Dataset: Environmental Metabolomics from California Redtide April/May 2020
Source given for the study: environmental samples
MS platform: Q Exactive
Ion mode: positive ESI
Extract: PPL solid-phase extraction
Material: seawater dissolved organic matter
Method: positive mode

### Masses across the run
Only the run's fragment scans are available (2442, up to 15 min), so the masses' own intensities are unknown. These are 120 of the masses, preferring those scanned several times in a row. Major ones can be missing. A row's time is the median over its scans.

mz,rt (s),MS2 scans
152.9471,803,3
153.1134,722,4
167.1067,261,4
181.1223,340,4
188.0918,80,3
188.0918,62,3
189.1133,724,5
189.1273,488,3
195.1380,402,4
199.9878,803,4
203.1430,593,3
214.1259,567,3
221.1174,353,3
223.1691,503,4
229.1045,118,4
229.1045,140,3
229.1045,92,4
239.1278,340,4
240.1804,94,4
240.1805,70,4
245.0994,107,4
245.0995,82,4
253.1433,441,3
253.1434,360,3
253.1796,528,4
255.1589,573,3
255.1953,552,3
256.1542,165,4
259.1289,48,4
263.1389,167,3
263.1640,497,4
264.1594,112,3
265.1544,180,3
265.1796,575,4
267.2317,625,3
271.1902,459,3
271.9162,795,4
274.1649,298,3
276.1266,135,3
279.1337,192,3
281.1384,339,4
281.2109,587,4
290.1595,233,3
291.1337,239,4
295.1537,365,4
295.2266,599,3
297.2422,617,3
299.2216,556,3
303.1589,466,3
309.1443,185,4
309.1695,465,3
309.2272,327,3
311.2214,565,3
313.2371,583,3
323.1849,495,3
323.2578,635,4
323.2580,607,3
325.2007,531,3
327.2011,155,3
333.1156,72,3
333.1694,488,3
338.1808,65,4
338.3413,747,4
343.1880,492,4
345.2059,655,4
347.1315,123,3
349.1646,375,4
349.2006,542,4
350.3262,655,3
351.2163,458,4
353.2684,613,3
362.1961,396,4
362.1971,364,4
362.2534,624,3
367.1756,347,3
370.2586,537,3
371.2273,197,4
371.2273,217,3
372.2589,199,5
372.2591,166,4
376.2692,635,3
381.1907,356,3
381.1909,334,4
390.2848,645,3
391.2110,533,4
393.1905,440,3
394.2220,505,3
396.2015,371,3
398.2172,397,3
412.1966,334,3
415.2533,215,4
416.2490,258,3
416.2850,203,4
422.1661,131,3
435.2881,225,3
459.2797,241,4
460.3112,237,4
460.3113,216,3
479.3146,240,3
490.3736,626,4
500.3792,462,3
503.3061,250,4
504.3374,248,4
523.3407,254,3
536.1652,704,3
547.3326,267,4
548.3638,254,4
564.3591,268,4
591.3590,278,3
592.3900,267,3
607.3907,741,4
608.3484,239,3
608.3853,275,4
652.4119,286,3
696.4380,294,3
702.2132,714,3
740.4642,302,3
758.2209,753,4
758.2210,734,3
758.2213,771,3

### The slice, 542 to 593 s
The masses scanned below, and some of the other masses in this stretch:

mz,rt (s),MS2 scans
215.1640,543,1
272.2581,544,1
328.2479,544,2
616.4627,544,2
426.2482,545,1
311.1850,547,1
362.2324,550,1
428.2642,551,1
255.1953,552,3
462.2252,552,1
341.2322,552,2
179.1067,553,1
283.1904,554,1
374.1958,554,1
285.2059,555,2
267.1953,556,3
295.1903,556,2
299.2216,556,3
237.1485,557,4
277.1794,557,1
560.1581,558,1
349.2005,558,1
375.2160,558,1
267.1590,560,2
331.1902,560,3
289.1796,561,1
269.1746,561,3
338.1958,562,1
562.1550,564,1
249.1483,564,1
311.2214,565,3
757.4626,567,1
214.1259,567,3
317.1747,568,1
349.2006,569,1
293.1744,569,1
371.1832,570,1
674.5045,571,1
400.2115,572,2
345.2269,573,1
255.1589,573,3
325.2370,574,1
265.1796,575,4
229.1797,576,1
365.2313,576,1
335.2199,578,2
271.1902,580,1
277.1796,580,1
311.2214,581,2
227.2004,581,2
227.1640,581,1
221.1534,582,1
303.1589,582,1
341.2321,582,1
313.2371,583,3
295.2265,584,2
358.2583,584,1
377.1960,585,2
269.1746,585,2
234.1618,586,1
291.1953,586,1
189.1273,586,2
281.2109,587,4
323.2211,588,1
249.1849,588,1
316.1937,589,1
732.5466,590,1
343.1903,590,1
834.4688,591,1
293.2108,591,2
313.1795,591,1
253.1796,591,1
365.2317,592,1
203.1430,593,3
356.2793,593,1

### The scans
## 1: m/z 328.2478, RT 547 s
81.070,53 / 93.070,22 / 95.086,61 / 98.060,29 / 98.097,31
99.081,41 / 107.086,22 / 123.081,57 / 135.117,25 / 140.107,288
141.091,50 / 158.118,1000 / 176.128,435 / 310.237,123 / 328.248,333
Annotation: [M+H]+ of C18H33NO4; probably CC(C)CC1NC(=O)CCCCCCCC(C)OC(=O)CC1O or a near isomer. (p = 0.77).
Peak assignments: 328.248 C18H34NO4+ (precursor) | 176.128 C8H18NO3+ | 158.118 C8H16NO2+ | 141.091 C8H13O2+ | 140.107 C8H14NO+ | 99.081 C6H11O+ | 95.086 C7H11+ | 81.070 C6H9+
Candidates for C18H33NO4 [M+H]+, with the chance of each: CC(C)CC1NC(=O)CCCCCCCC(C)OC(=O)CC1O: 0.32 | something else: 0.68

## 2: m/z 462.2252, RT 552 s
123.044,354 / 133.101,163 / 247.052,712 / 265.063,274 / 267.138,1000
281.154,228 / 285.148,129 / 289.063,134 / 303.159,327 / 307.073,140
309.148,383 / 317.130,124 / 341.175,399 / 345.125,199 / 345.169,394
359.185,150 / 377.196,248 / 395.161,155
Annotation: Small ions: 123.044 C7H7O2+.

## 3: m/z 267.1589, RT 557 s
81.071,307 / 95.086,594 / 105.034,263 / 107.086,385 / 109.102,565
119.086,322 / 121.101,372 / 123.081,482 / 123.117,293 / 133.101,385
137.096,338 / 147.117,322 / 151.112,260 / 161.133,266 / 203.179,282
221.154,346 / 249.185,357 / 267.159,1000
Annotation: Ion formula C15H23O4+; adduct and structure open. This scan alone may not settle the call. (p = 0.97).
Peak assignments: 267.159 C15H23O4+ (precursor) | 221.154 C14H21O2+ (loss of CH2O2) | 161.133 C12H17+ | 151.112 C10H15O+ | 147.117 C11H15+ | 137.096 C9H13O+ | 123.117 C9H15+ | 119.086 C9H11+ | 109.102 C8H13+ | 107.086 C8H11+ | 105.034 C7H5O+ | 95.086 C7H11+ | 81.071 C6H9+

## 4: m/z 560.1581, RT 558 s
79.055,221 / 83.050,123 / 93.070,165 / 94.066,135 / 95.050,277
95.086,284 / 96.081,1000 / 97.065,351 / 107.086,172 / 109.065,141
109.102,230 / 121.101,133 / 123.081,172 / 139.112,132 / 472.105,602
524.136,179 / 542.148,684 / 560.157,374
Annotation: Small ions: 109.102 C8H13+, 109.065 C7H9O+, 107.086 C8H11+, 97.065 C6H9O+, 96.081 C6H10N+, 95.086 C7H11+, 95.050 C6H7O+, 94.066 C6H8N+, 93.070 C7H9+, 83.050 C5H7O+, 79.055 C6H7+.

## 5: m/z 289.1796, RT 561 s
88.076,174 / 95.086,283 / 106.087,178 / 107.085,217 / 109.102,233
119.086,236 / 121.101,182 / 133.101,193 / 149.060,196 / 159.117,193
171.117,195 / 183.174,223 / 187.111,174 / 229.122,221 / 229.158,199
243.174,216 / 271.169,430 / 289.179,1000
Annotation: Ion formula C18H25O3+; adduct and structure open. (p = 0.99).
Peak assignments: 289.179 C18H25O3+ (precursor) | 243.174 C17H23O+ (loss of CH2O2) | 229.122 C15H17O2+ (loss of C3H8O) | 171.117 C13H15+ | 159.117 C12H15+ | 149.060 C9H9O2+ | 119.086 C9H11+ | 109.102 C8H13+ | 107.085 C8H11+ | 95.086 C7H11+

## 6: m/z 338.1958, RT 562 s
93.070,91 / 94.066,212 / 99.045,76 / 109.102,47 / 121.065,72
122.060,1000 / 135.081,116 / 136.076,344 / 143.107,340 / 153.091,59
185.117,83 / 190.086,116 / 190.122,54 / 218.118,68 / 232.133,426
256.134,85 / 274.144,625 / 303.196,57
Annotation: Likely formula C18H27NO5 ([M+H]+, ion C18H28NO5+). (p = 0.79).
Peak assignments: 274.144 C16H20NO3+ | 256.134 C16H18NO2+ | 232.133 C14H18NO2+ | 218.118 C13H16NO2+ | 190.086 C11H12NO2+ | 185.117 C10H17O3+ | 153.091 C9H13O2+ | 143.107 C8H15O2+ | 136.076 C8H10NO+ | 122.060 C7H8NO+ | 121.065 C8H9O+ | 109.102 C8H13+ | 99.045 C5H7O2+ | 94.066 C6H8N+ | 93.070 C7H9+

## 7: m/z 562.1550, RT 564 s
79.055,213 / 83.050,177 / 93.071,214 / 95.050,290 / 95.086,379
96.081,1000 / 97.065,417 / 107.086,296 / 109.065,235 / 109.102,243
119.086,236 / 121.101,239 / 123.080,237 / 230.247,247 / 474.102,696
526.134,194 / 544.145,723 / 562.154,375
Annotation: Small ions: 119.086 C9H11+, 109.102 C8H13+, 109.065 C7H9O+, 107.086 C8H11+, 97.065 C6H9O+, 96.081 C6H10N+, 95.086 C7H11+, 95.050 C6H7O+, 93.071 C7H9+, 83.050 C5H7O+, 79.055 C6H7+.

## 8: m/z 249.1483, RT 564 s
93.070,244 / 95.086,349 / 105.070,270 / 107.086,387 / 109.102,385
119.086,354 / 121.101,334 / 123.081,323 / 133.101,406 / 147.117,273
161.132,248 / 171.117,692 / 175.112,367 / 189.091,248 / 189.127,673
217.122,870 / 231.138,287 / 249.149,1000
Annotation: Ion formula C15H21O3+; adduct and structure open. (p = 1.00).
Peak assignments: 249.149 C15H21O3+ (precursor) | 189.127 C13H17O+ (loss of C2H4O2) | 189.091 C12H13O2+ (loss of C3H8O) | 175.112 C12H15O+ (loss of C3H6O2) | 171.117 C13H15+ (loss of C2H6O3) | 161.132 C12H17+ (loss of C3H4O3) | 147.117 C11H15+ | 119.086 C9H11+ | 109.102 C8H13+ | 107.086 C8H11+ | 105.070 C8H9+ | 95.086 C7H11+ | 93.070 C7H9+

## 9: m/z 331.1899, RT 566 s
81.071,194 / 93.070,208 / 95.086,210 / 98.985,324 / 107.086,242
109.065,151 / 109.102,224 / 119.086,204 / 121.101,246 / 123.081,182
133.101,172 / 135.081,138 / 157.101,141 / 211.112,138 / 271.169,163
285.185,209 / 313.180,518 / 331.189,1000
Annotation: Precursor loses H2O to 313.180, CH2O2 to 285.185, C2H4O2 to 271.169. Small ions: 157.101 C12H13+, 119.086 C9H11+, 109.102 C8H13+, 109.065 C7H9O+, 107.086 C8H11+, 95.086 C7H11+, 93.070 C7H9+, 81.071 C6H9+.

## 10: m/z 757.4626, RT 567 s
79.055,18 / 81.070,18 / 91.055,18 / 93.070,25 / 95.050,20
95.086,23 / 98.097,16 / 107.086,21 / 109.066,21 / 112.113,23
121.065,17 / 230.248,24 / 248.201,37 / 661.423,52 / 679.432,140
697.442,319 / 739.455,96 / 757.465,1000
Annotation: Likely formula C42H64N2O10 ([M+H]+, ion C42H65N2O10+). (p = 0.74).
Peak assignments: 757.465 C42H65N2O10+ (precursor) | 739.455 C42H63N2O9+ (loss of H2O) | 679.432 C37H61NO10+• | 661.423 C40H57N2O6+ | 248.201 C16H26NO+ | 230.248 C14H32NO+ | 121.065 C8H9O+ | 112.113 C7H14N+ | 109.066 C7H9O+ | 107.086 C8H11+ | 98.097 C6H12N+ | 95.086 C7H11+ | 95.050 C6H7O+ | 93.070 C7H9+ | 91.055 C7H7+ | 81.070 C6H9+ | 79.055 C6H7+

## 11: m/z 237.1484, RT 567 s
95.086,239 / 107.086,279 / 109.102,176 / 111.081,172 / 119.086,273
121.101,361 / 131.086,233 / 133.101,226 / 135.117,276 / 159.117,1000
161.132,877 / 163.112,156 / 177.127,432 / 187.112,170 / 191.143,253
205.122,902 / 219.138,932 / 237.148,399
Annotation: Likely formula C14H20O3 ([M+H]+, ion C14H21O3+). (p = 0.88).
Peak assignments: 237.148 C14H21O3+ (precursor) | 219.138 C14H19O2+ (loss of H2O) | 205.122 C13H17O2+ (loss of CH4O) | 191.143 C13H19O+ (loss of CH2O2) | 187.112 C13H15O+ | 177.127 C12H17O+ (loss of C2H4O2) | 163.112 C11H15O+ (loss of C3H6O2) | 161.132 C12H17+ (loss of C2H4O3) | 159.117 C12H15+ (loss of C2H6O3) | 135.117 C10H15+ | 131.086 C10H11+ | 119.086 C9H11+ | 111.081 C7H11O+ | 109.102 C8H13+ | 107.086 C8H11+ | 95.086 C7H11+

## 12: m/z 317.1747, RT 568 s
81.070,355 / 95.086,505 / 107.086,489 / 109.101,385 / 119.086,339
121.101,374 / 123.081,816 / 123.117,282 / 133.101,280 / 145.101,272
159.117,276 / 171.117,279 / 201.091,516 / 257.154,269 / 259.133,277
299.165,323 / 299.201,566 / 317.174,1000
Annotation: Precursor loses H2O to 299.165, C2H4O2 to 257.154, C6H10O4 to 171.117. Small ions: 123.117 C9H15+, 119.086 C9H11+, 109.101 C8H13+, 107.086 C8H11+, 95.086 C7H11+, 81.070 C6H9+.

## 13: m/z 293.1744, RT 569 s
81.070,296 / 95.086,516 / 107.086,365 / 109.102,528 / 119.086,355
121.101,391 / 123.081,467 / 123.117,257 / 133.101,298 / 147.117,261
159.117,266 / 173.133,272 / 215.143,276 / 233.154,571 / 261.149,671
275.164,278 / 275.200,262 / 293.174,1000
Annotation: Precursor loses H2O to 275.164, CH4O to 261.149, C2H4O2 to 233.154, C6H10O4 to 147.117. Small ions: 159.117 C12H15+, 147.117 C11H15+, 123.117 C9H15+, 119.086 C9H11+, 109.102 C8H13+, 107.086 C8H11+, 95.086 C7H11+, 81.070 C6H9+.

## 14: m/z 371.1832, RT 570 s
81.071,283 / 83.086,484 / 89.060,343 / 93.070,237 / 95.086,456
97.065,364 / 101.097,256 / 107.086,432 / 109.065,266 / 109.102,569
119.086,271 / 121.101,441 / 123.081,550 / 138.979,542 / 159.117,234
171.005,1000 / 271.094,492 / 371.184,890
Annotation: Likely formula C20H28O5 ([M+Na]+, ion C20H28NaO5+). This scan alone may not settle the call. (p = 0.86).
Peak assignments: 371.184 C20H28NaO5+ (precursor) | 159.117 C12H15+ | 119.086 C9H11+ | 109.102 C8H13+ | 109.065 C7H9O+ | 107.086 C8H11+ | 101.097 C6H13O+ | 97.065 C6H9O+ | 95.086 C7H11+ | 93.070 C7H9+ | 83.086 C6H11+ | 81.071 C6H9+

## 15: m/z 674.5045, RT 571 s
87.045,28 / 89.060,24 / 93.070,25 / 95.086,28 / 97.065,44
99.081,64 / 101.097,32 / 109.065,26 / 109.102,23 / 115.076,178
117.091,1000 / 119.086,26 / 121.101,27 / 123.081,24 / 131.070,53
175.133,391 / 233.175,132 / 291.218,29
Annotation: [M+NH4]+ of C33H68O12; best candidate, uncertain: PPG (11), CC(O)COC(C)COC(C)COC(C)COC(C)COC(C)COC(C)COC(C)COC(C)COC(C)COC(C)CO. (p = 0.69).
Peak assignments: 233.175 C12H25O4+ | 175.133 C9H19O3+ | 131.070 C6H11O3+ | 117.091 C6H13O2+ | 115.076 C6H11O2+ | 99.081 C6H11O+ | 97.065 C6H9O+
Candidates for C33H68O12 [M+NH4]+, with the chance of each: PPG (11), CC(O)COC(C)COC(C)COC(C)COC(C)COC(C)COC(C)COC(C)COC(C)COC(C)COC(C)CO: 0.69 | something else: 0.31

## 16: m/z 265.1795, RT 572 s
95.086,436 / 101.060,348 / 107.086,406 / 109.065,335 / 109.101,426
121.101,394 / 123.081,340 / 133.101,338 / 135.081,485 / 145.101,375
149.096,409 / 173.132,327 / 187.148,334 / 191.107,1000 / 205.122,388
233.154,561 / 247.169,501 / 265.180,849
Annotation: Likely formula C16H24O3 ([M+H]+, ion C16H25O3+). (p = 0.83).
Peak assignments: 265.180 C16H25O3+ (precursor) | 247.169 C16H23O2+ (loss of H2O) | 233.154 C15H21O2+ (loss of CH4O) | 205.122 C13H17O2+ (loss of C3H8O) | 191.107 C12H15O2+ (loss of C4H10O) | 187.148 C14H19+ (loss of C2H6O3) | 173.132 C13H17+ (loss of C3H8O3) | 149.096 C10H13O+ | 109.101 C8H13+ | 109.065 C7H9O+ | 107.086 C8H11+ | 101.060 C5H9O2+ | 95.086 C7H11+

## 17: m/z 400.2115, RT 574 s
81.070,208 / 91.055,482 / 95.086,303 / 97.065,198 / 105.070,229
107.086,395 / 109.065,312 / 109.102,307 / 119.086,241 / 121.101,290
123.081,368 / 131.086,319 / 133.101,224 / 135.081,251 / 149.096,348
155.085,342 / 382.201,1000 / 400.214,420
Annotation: Ion formula C23H30NO5+; adduct and structure open. (p = 0.90).
Peak assignments: 400.214 C23H30NO5+ (precursor) | 155.085 C12H11+ | 149.096 C10H13O+ | 131.086 C10H11+ | 119.086 C9H11+ | 109.102 C8H13+ | 109.065 C7H9O+ | 107.086 C8H11+ | 105.070 C8H9+ | 97.065 C6H9O+ | 95.086 C7H11+ | 91.055 C7H7+ | 81.070 C6H9+

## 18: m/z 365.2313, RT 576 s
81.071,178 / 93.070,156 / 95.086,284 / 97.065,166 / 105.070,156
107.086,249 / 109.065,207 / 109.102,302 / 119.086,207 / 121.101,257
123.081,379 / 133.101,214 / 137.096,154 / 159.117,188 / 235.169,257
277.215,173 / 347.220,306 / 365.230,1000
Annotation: Small ions: 119.086 C9H11+, 109.102 C8H13+, 109.065 C7H9O+, 107.086 C8H11+, 105.070 C8H9+, 97.065 C6H9O+, 95.086 C7H11+, 93.070 C7H9+, 81.071 C6H9+.

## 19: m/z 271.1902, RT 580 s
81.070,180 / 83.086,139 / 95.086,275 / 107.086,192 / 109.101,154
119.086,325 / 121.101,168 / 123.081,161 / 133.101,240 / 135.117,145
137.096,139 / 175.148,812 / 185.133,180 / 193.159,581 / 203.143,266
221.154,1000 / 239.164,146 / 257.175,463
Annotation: Tentatively the lipid FA 14:2;O2 methyl ester (C15H26O4, [M+H]+). (p = 0.54).
Peak assignments: 221.154 C14H21O2+ | 203.143 C14H19O+ | 193.159 C13H21O+ (loss of C2H6O3) | 185.133 C14H17+ | 175.148 C13H19+ | 137.096 C9H13O+ | 135.117 C10H15+ | 119.086 C9H11+ | 109.101 C8H13+ | 107.086 C8H11+ | 95.086 C7H11+ | 83.086 C6H11+ | 81.070 C6H9+

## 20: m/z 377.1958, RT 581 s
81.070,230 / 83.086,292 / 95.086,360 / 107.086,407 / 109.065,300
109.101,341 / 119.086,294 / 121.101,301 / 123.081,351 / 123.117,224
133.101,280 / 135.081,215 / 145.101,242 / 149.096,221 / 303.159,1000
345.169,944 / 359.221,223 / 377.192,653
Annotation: Small ions: 123.117 C9H15+, 119.086 C9H11+, 109.101 C8H13+, 109.065 C7H9O+, 107.086 C8H11+, 95.086 C7H11+, 83.086 C6H11+, 81.070 C6H9+.

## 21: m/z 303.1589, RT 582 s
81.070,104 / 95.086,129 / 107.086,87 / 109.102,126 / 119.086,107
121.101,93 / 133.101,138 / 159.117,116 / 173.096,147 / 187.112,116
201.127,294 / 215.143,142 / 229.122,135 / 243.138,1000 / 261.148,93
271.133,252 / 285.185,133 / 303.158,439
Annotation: Ion formula C18H23O4+; adduct and structure open.

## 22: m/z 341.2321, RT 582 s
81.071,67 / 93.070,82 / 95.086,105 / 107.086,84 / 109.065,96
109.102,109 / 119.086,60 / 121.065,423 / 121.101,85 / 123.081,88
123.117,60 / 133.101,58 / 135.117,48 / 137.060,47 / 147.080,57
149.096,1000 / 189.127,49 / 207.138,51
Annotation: Likely formula C19H32O5 ([M+H]+, ion C19H33O5+). (p = 0.82).
Peak assignments: 207.138 C13H19O2+ | 149.096 C10H13O+ | 147.080 C10H11O+ | 137.060 C8H9O2+ | 135.117 C10H15+ | 123.117 C9H15+ | 121.065 C8H9O+ | 119.086 C9H11+ | 109.102 C8H13+ | 109.065 C7H9O+ | 107.086 C8H11+ | 95.086 C7H11+ | 93.070 C7H9+ | 81.071 C6H9+

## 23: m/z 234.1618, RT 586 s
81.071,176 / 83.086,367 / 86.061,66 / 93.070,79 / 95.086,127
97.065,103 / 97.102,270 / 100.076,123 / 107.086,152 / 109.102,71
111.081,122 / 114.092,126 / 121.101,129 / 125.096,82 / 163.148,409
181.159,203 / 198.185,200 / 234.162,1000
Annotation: Ion formula probably C12H25ClNO+. (p = 0.79).
Peak assignments: 234.162 C12H25ClNO+ (precursor) | 198.185 C12H24NO+ (loss of HCl) | 125.096 C8H13O+ | 114.092 C6H12NO+ | 111.081 C7H11O+ | 109.102 C8H13+ | 107.086 C8H11+ | 100.076 C5H10NO+ | 97.102 C7H13+ | 97.065 C6H9O+ | 95.086 C7H11+ | 93.070 C7H9+ | 86.061 C4H8NO+ | 83.086 C6H11+ | 81.071 C6H9+

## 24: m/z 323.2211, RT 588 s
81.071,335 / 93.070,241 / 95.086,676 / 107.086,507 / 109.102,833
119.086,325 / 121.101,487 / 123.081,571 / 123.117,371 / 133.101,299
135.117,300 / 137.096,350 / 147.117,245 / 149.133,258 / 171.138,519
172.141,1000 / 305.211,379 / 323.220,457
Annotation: Ion formula C19H31O4+; adduct and structure open. (p = 0.99).
Peak assignments: 323.220 C19H31O4+ (precursor) | 171.138 C10H19O2+ | 149.133 C11H17+ | 147.117 C11H15+ | 137.096 C9H13O+ | 135.117 C10H15+ | 123.117 C9H15+ | 119.086 C9H11+ | 109.102 C8H13+ | 107.086 C8H11+ | 95.086 C7H11+ | 93.070 C7H9+ | 81.071 C6H9+

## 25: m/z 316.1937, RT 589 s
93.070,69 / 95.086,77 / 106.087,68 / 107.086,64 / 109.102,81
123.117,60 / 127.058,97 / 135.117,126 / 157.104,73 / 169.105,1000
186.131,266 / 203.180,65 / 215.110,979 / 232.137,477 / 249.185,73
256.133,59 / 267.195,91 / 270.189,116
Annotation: Likely formula C16H29NO3S ([M+H]+, ion C16H30NO3S+). (p = 0.85).
Peak assignments: 232.137 C11H22NO2S+ (loss of C5H8O) | 215.110 C11H19O2S+ | 203.180 C15H23+ | 186.131 C10H20NS+ | 169.105 C10H17S+ | 157.104 C9H17S+ | 135.117 C10H15+ | 127.058 C7H11S+ | 123.117 C9H15+ | 109.102 C8H13+ | 107.086 C8H11+ | 106.087 C4H12NO2+ | 95.086 C7H11+ | 93.070 C7H9+

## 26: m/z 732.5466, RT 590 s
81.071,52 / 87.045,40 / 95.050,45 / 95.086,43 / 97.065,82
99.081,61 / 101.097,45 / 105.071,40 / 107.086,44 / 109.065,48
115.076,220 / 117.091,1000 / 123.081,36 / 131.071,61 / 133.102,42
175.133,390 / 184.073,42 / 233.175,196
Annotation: [M+NH4]+ of C36H74O13; best candidate, uncertain: PPG (12), CC(O)COC(C)COC(C)COC(C)COC(C)COC(C)COC(C)COC(C)COC(C)COC(C)COC(C)COC(C)CO. (p = 0.67).
Peak assignments: 233.175 C12H25O4+ | 175.133 C9H19O3+ | 131.071 C6H11O3+ | 117.091 C6H13O2+ | 115.076 C6H11O2+ | 109.065 C7H9O+ | 107.086 C8H11+ | 101.097 C6H13O+ | 99.081 C6H11O+ | 97.065 C6H9O+ | 95.086 C7H11+ | 95.050 C6H7O+ | 81.071 C6H9+
Candidates for C36H74O13 [M+NH4]+, with the chance of each: PPG (12), CC(O)COC(C)COC(C)COC(C)COC(C)COC(C)COC(C)COC(C)COC(C)COC(C)COC(C)COC(C)CO: 0.67 | OCCCOCCCOCCCOCCCOCCCOCCCOCCCOCCCOCCCOCCCOCCCOCCCO: 0.05 | something else: 0.28

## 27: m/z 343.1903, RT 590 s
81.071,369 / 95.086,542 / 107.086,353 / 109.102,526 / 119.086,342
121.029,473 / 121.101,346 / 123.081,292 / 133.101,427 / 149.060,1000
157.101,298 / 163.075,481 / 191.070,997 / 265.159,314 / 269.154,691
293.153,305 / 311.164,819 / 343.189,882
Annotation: Small ions: 119.086 C9H11+, 109.102 C8H13+, 107.086 C8H11+, 95.086 C7H11+, 81.071 C6H9+.

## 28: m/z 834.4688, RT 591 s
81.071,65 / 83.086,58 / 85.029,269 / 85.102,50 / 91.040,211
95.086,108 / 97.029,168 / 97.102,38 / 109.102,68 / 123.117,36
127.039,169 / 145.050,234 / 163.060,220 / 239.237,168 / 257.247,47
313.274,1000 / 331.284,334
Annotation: Likely formula C37H68O19 ([M+NH4]+, ion C37H72NO19+).

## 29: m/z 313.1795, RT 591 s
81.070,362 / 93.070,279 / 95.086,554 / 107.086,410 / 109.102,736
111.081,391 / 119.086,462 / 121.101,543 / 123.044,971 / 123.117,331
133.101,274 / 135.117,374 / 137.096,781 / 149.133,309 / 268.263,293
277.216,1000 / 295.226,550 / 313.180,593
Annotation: Ion formula probably C20H25O3+. (p = 0.78).
Peak assignments: 313.180 C20H25O3+ (precursor) | 149.133 C11H17+ | 137.096 C9H13O+ | 135.117 C10H15+ | 123.117 C9H15+ | 123.044 C7H7O2+ | 119.086 C9H11+ | 111.081 C7H11O+ | 109.102 C8H13+ | 107.086 C8H11+ | 95.086 C7H11+ | 93.070 C7H9+ | 81.070 C6H9+

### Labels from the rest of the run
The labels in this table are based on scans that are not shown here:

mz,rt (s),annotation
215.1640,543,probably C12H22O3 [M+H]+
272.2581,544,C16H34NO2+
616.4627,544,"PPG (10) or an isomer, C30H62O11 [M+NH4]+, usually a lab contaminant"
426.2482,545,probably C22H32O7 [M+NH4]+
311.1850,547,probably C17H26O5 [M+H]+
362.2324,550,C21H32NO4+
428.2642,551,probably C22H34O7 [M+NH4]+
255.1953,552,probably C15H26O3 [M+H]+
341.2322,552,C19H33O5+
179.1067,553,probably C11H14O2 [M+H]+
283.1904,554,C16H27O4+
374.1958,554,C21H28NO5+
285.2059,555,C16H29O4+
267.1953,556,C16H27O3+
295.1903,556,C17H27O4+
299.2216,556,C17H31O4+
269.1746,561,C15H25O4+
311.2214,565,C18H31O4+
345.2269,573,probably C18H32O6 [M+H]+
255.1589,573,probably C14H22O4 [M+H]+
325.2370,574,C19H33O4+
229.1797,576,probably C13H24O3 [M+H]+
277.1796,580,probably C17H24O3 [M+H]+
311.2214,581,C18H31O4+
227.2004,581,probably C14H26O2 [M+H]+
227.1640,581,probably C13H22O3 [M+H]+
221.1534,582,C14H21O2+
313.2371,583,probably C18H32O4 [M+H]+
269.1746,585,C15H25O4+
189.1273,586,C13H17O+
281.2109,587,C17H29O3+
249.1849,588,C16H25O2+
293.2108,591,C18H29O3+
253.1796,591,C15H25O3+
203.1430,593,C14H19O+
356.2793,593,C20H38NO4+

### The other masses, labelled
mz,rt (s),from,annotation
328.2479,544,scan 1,"likely CC(C)CC1NC(=O)CCCCCCCC(C)OC(=O)CC1O or an isomer, C18H33NO4 [M+H]+"
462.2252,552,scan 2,unlabelled
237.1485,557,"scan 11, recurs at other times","probably C14H20O3 [M+H]+ (perhaps background, or a peak's tail)"
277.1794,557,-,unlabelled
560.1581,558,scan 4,unlabelled
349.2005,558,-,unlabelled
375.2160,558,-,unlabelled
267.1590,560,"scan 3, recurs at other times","probably C15H23O4+ (perhaps background, or a peak's tail)"
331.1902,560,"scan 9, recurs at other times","unlabelled (perhaps background, or a peak's tail)"
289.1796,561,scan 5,C18H25O3+
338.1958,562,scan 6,probably C18H27NO5 [M+H]+
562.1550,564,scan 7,unlabelled
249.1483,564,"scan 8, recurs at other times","C15H21O3+ (perhaps background, or a peak's tail)"
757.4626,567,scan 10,probably C42H64N2O10 [M+H]+
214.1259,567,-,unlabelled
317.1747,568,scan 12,unlabelled
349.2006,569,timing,probably [M+H]+ of the molecule that gives 371.1832 (C20H28O5)
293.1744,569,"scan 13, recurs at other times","unlabelled (perhaps background, or a peak's tail)"
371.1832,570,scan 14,probably C20H28O5 [M+Na]+
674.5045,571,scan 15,"tentatively PPG (11), C33H68O12 [M+NH4]+, usually a lab contaminant"
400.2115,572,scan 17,C23H30NO5+
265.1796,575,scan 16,probably C16H24O3 [M+H]+
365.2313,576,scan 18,unlabelled
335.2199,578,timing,probably [M+Na]+ of the molecule that gives 313.2371 (C18H32O4)
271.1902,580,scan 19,"tentatively FA 14:2;O2 methyl ester, C15H26O4 [M+H]+"
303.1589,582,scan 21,probably C18H23O4+
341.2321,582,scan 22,probably C19H32O5 [M+H]+
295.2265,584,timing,probably [M+H-H2O]+ of the molecule that gives 313.2371 (C18H32O4)
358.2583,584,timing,probably [M+NH4]+ of the molecule that gives 341.2321 (C19H32O5)
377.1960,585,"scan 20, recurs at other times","unlabelled (perhaps background, or a peak's tail)"
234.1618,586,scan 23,tentatively C12H25ClNO+
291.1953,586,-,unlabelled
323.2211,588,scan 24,C19H31O4+
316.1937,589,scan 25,probably C16H29NO3S [M+H]+
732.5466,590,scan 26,"tentatively PPG (12), C36H74O13 [M+NH4]+, usually a lab contaminant"
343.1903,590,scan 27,unlabelled
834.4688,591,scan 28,probably C37H68O19 [M+NH4]+
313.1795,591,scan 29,tentatively C20H25O3+
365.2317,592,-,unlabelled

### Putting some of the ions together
- At 570 s, 2 masses probably come from one molecule, C20H28O5: 371.1832 [M+Na]+ and 349.2006 [M+H]+.
- At 582 s, 2 masses probably come from one molecule, C19H32O5: 341.2321 [M+H]+ and 358.2583 [M+NH4]+.
- At 583 s, 3 masses probably come from one molecule, C18H32O4: 313.2371 [M+H]+, 335.2199 [M+Na]+ and 295.2265 [M+H-H2O]+.